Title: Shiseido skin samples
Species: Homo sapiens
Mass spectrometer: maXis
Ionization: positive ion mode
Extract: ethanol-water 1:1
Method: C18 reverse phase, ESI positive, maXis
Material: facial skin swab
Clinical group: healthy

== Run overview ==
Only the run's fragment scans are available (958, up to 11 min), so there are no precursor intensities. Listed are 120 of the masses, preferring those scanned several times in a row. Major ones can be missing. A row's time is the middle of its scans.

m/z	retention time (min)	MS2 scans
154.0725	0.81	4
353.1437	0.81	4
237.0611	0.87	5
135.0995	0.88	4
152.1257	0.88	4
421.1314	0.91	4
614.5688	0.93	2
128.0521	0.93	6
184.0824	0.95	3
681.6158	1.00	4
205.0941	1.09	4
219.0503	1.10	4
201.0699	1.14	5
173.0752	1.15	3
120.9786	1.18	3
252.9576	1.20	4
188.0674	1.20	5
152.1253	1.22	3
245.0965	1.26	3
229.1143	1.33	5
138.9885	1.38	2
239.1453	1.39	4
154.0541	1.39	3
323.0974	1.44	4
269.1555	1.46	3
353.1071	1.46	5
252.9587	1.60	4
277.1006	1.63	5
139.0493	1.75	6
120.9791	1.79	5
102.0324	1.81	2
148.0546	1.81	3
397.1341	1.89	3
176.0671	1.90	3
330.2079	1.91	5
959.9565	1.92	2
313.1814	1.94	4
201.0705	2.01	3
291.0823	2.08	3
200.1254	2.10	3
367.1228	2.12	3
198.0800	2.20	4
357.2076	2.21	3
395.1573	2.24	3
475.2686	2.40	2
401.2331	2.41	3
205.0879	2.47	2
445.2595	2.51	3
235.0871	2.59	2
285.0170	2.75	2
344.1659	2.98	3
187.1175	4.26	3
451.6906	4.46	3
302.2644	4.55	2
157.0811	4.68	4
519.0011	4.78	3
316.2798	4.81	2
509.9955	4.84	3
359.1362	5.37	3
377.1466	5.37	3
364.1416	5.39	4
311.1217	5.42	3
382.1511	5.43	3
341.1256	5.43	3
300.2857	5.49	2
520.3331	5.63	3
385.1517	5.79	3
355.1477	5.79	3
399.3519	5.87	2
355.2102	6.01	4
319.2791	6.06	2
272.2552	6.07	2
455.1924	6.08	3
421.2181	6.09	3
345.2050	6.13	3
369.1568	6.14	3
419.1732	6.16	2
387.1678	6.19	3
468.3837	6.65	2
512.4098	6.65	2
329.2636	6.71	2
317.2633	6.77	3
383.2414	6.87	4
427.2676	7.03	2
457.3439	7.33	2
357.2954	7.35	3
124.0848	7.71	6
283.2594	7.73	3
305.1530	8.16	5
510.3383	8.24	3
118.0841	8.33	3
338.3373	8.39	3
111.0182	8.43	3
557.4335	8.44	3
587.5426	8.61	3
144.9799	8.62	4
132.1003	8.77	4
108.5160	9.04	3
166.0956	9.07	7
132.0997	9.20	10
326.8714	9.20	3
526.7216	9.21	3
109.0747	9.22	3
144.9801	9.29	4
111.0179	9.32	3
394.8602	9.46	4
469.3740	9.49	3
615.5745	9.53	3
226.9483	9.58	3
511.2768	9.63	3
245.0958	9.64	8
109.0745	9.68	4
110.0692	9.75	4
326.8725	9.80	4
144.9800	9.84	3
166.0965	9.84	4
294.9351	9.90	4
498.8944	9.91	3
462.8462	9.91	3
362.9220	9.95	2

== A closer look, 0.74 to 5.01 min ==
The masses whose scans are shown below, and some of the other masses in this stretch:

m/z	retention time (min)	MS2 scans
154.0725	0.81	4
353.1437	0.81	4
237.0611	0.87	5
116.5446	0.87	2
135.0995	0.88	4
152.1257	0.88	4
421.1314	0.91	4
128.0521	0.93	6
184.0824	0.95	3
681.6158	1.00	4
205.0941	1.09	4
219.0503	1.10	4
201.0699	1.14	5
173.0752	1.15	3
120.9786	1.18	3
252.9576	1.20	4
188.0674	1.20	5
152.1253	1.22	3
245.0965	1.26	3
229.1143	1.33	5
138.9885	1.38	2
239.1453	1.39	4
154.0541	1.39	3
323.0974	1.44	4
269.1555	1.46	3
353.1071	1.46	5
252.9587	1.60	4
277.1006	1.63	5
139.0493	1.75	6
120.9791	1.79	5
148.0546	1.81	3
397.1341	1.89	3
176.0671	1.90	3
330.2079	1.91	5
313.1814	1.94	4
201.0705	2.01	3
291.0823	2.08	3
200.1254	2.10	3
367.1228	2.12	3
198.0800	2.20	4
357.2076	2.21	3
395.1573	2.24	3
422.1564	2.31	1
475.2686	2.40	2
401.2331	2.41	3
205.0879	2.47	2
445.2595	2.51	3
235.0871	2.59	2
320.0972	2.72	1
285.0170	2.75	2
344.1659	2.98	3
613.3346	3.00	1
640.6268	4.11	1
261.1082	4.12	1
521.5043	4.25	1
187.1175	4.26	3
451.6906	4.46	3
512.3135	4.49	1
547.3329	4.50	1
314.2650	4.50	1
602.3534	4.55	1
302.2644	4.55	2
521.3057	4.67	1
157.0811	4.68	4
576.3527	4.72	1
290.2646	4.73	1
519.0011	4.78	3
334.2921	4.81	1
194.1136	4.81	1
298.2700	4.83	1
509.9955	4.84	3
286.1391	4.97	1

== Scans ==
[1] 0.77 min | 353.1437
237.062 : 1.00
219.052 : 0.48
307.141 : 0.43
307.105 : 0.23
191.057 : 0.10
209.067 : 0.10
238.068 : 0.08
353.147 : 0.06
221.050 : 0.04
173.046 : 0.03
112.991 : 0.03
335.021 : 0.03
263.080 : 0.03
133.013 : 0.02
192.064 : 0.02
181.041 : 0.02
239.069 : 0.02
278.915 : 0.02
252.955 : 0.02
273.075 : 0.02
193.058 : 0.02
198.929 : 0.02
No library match. Ranked ion formulas (unconfirmed): C15H21N4O6+ 0.09. Mass differences fit CH2O2 to 307.141.

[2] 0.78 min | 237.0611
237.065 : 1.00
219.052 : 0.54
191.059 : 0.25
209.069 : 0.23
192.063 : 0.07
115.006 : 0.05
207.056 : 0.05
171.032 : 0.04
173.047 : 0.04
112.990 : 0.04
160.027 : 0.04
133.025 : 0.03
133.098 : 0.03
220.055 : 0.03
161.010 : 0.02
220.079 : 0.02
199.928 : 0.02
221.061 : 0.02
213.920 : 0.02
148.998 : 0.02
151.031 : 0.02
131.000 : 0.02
Reads as metal adduct ion. (p = 0.87)

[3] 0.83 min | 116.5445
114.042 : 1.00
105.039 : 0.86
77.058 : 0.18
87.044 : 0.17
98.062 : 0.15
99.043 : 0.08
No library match. No formula scored well.

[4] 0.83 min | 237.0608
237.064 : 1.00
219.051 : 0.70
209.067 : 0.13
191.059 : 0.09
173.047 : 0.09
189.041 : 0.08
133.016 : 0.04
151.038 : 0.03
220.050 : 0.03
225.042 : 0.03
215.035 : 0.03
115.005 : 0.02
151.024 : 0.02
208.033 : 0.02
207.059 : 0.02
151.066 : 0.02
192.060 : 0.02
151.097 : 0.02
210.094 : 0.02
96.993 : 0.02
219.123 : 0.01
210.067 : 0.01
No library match. Ranked ion formulas (unconfirmed): C8H13O8+ 0.85; C9H9N4O4+ 0.11. If right, neutral C8H12O8, [M+H]+. Assuming C8H13O8+: assigned ions: 219.051 C8H11O7+, 209.067 C7H13O7+, 189.041 C7H9O6+. Mass differences fit H2O to 219.051, CO to 209.067.

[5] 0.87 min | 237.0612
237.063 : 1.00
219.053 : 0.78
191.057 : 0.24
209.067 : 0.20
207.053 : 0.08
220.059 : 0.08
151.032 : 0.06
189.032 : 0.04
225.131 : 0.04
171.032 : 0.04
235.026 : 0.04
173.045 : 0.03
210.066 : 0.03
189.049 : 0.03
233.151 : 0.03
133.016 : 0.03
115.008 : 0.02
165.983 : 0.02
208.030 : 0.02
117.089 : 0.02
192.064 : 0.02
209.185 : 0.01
Reads as metal adduct ion. This scan alone may not settle the call. (p = 0.79)

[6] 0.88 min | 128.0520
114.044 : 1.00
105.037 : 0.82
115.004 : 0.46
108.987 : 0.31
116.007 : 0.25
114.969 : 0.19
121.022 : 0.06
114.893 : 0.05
Tentative composition C6H10NS+. This scan alone may not settle the call. Much of the strong signal is not assigned to this ion.

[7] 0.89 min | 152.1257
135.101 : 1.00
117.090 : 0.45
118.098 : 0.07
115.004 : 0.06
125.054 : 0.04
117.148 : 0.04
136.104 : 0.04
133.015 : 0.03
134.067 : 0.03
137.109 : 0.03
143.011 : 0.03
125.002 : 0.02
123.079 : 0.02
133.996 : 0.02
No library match. No formula scored well.

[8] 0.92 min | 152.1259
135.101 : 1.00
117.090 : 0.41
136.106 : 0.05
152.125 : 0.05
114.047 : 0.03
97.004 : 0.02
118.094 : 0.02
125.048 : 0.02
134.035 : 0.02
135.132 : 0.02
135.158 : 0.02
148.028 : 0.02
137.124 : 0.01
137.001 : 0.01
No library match. No formula scored well. Mass differences fit H2O + NH3 to 117.090. Low-mass fragments fit 135.101 C6H15O3+.

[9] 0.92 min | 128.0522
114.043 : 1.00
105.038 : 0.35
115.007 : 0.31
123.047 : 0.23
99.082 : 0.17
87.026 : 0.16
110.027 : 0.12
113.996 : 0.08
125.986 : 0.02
The ion is C6H10NS+. This scan alone may not settle the call. Much of the strong signal is not assigned to this ion.

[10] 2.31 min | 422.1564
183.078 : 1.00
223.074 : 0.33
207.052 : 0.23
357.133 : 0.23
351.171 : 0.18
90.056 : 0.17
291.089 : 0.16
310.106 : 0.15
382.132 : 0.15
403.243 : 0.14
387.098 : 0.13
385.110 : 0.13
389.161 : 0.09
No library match. Ranked ion formulas (unconfirmed): C22H25NNaO6+ 0.10. Low-mass fragments fit 90.056 C3H8NO2+.

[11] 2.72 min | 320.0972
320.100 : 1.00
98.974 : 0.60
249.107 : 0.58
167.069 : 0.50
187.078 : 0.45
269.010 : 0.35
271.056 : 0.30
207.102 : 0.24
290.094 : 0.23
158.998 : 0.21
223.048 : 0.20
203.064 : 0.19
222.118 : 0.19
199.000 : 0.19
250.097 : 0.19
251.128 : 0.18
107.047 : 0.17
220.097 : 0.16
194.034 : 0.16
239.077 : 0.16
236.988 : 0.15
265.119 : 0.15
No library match. No formula scored well. Mass differences fit H3PO4 to 222.118.

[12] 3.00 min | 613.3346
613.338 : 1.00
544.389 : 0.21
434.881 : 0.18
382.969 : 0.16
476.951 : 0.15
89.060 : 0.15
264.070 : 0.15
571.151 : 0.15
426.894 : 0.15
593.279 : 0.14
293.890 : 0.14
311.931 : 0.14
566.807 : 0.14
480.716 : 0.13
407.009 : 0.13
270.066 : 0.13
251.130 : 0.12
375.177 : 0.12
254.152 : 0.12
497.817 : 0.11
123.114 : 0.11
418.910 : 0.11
Tentative composition C26H54NaO14+. This ion alone may not settle the call. Much of the strong signal is not assigned to this ion.

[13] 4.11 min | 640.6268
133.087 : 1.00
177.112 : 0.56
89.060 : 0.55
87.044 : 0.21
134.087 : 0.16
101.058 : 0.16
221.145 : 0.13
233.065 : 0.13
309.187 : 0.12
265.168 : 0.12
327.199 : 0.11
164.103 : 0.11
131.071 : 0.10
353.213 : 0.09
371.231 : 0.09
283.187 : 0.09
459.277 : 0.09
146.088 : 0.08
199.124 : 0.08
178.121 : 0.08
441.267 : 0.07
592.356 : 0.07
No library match. No formula scored well. Low-mass fragments fit 89.060 C4H9O2+, 87.044 C4H7O2+.

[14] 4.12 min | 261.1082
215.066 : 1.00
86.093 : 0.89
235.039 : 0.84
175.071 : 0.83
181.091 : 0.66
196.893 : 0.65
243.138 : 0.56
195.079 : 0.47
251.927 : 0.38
Tentative composition C13H18NaO4+. This scan alone may not settle the call.

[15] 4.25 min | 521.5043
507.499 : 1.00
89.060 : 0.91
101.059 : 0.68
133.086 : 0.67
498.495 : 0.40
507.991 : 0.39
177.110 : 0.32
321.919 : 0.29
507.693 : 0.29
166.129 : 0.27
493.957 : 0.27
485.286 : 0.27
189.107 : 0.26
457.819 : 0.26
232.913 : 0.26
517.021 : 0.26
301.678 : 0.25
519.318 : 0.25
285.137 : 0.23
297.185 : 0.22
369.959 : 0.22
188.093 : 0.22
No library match. No formula scored well. Low-mass fragments fit 89.060 C4H9O2+.

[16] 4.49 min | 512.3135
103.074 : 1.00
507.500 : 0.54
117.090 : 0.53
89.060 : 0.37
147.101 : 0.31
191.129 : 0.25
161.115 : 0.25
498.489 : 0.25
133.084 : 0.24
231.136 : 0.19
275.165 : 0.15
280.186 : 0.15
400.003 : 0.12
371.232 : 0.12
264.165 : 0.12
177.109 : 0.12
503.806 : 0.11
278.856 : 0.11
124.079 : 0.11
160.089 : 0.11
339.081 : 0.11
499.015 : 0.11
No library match. No formula scored well. Low-mass fragments fit 89.060 C4H9O2+.

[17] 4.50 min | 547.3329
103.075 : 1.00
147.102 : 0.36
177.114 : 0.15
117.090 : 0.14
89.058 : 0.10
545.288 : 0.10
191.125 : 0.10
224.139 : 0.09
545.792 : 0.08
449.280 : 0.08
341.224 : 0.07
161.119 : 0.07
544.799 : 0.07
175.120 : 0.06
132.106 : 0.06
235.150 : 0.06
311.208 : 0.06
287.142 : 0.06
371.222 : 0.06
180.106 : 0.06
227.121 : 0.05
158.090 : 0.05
Tentative composition C24H51O13+. (p = 0.81).
Ranked candidates for C24H50O13 [M+H]+: COCCOCCOCCOCCOCCOCCOCCOCCOCCOCCOCC(O)CO (0.15); dodecaethylene glycol, OCCOCCOCCOCCOCCOCCOCCOCCOCCOCCOCCOCCO (0.11); not listed (0.74)
Peak formulas, by exact mass: 449.280 C22H41O9+; 311.208 C14H31O7+; 287.142 C21H19O+; 235.150 C18H19+; 177.114 C8H17O4+; 161.119 C8H17O3+; 147.102 C7H15O3+; 117.090 C6H13O2+; 103.075 C5H11O2+

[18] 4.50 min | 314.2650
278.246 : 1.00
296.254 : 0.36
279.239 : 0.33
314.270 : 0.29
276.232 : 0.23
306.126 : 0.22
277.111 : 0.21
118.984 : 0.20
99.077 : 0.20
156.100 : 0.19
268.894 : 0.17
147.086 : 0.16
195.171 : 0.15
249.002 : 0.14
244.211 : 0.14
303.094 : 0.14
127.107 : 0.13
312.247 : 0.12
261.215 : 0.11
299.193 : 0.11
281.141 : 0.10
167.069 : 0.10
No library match. No formula scored well. Mass differences fit H2O to 296.254, 2 H2O to 278.246.

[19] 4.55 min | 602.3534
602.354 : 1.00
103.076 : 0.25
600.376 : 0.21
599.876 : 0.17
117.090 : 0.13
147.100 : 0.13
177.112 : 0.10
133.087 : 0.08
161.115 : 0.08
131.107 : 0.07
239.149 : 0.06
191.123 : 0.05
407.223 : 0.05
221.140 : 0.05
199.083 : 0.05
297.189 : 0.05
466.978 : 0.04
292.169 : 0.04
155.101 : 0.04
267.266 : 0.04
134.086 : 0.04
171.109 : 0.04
Tentative composition C30H52NO11+. This ion alone may not settle the call. (p = 0.53).
Peak formulas, by exact mass: 602.354 C30H52NO11+ (precursor); 407.223 C19H35O9+; 297.189 C13H29O7+; 292.169 C20H22NO+; 267.266 C18H35O+; 239.149 C10H23O6+; 221.140 C10H21O5+; 199.083 C6H15O7+; 177.112 C8H17O4+; 147.100 C7H15O3+; 133.087 C6H13O3+; 131.107 C7H15O2+; 117.090 C6H13O2+; 103.076 C5H11O2+

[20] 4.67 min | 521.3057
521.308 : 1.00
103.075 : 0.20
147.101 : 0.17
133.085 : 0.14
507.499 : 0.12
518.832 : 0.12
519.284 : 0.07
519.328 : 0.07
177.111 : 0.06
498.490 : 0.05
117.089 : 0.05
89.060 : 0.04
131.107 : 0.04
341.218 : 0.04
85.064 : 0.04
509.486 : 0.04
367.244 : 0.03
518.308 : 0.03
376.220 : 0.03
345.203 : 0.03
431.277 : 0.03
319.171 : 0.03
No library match. No formula scored well. Low-mass fragments fit 89.060 C4H9O2+.

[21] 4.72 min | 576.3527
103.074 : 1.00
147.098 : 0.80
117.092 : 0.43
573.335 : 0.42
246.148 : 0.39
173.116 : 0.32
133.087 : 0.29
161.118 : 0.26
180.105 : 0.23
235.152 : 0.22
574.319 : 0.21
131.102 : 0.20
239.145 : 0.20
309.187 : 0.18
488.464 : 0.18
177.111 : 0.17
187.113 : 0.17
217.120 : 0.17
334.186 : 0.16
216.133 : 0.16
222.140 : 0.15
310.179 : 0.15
Tentative composition C25H54NO13+. This scan alone may not settle the call. (p = 0.79).
Peak formulas, by exact mass: 310.179 C20H24NO2+; 309.187 C21H25O2+; 246.148 C15H20NO2+; 239.145 C17H19O+; 235.152 C11H23O5+; 217.120 C14H17O2+; 187.113 C13H15O+; 177.111 C8H17O4+; 173.116 C9H17O3+; 161.118 C8H17O3+; 133.087 C6H13O3+; 117.092 C6H13O2+; 103.074 C5H11O2+

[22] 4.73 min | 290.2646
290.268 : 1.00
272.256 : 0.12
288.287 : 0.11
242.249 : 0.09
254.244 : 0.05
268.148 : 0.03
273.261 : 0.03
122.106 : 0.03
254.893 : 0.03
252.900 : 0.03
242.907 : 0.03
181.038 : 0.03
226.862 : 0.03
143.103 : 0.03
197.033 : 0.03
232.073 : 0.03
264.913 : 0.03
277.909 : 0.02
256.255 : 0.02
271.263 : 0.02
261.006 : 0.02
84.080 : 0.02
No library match. No formula scored well. Mass differences fit H2O to 272.256, 2 H2O to 254.244. Low-mass fragments fit 84.080 C5H10N+.

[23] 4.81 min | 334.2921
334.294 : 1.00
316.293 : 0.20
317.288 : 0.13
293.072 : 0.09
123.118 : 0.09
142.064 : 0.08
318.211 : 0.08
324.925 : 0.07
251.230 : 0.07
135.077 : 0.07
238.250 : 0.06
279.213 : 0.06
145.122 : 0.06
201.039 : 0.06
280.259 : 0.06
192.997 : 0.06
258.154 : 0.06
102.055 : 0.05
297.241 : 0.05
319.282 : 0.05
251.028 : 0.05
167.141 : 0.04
Tentative composition C18H40NO4+. This scan alone may not settle the call.

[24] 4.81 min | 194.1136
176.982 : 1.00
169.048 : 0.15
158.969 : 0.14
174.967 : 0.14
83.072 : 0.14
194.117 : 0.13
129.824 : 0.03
Reads as inorganic or metal-containing ion. This scan alone may not settle the call. (p = 0.77)

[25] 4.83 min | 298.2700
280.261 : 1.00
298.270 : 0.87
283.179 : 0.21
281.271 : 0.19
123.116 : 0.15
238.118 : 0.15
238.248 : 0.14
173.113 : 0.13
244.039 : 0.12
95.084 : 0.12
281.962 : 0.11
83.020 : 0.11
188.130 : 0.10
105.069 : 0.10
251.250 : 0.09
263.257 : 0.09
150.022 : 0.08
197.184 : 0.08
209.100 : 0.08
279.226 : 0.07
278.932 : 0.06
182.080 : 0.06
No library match. No formula scored well. Mass differences fit H2O to 280.261, C2H4O2 to 238.248.

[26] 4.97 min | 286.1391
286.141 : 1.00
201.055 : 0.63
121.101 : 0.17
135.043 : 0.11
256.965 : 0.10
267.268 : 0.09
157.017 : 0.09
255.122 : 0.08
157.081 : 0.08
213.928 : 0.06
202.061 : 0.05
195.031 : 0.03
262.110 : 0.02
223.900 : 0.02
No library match. Ranked ion formulas (unconfirmed): C12H20N3O5+ 0.15.

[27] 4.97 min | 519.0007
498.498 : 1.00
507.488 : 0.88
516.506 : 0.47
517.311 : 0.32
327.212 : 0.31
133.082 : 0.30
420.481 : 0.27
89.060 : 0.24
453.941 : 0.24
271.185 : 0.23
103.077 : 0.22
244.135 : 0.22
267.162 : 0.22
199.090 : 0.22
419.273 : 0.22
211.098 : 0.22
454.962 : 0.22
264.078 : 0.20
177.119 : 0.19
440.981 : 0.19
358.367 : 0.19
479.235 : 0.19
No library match. No formula scored well. Low-mass fragments fit 89.060 C4H9O2+.

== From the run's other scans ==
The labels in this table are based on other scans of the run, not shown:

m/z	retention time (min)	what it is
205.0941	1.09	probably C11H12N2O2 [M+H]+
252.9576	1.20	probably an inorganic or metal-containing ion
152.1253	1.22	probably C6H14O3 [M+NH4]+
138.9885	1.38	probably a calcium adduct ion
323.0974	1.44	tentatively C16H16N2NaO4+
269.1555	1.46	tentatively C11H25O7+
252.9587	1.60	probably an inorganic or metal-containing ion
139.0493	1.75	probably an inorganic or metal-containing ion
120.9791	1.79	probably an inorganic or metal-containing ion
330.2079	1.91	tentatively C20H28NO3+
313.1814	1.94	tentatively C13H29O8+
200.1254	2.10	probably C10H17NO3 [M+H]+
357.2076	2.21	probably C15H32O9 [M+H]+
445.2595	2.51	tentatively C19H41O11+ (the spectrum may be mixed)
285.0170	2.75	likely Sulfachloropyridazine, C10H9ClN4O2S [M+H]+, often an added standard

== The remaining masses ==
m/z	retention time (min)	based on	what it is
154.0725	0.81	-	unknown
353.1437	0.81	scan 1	unknown
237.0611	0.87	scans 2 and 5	probably a metal adduct ion
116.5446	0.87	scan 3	unknown
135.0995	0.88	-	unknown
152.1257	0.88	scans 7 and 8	unknown
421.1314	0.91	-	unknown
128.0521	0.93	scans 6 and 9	tentatively C6H10NS+ (the spectrum may be mixed)
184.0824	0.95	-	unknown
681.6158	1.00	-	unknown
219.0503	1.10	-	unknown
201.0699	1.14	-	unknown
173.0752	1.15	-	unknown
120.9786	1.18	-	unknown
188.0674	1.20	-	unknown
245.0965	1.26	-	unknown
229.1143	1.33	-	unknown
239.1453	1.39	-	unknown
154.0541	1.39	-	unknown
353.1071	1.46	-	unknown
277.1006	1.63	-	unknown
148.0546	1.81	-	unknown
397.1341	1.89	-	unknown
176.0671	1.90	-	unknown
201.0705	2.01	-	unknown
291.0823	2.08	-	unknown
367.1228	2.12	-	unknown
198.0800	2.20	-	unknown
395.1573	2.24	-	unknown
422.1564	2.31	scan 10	unknown
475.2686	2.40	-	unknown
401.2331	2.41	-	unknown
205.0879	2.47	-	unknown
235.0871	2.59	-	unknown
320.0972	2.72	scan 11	unknown
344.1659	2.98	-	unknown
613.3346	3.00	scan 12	tentatively C26H54NaO14+ (the spectrum may be mixed)
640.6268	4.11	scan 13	unknown
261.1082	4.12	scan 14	tentatively C13H18NaO4+
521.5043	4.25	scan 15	unknown
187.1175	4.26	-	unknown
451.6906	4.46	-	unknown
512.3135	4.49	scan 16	unknown
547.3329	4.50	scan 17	tentatively C24H51O13+
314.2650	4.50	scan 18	unknown
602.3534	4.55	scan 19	tentatively C30H52NO11+
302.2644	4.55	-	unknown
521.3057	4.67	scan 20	unknown
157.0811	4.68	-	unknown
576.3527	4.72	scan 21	tentatively C25H54NO13+
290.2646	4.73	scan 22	unknown
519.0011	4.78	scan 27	unknown
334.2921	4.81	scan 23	tentatively C18H40NO4+
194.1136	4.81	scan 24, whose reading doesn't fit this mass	unknown
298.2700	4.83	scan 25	unknown
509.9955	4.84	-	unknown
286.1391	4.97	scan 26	unknown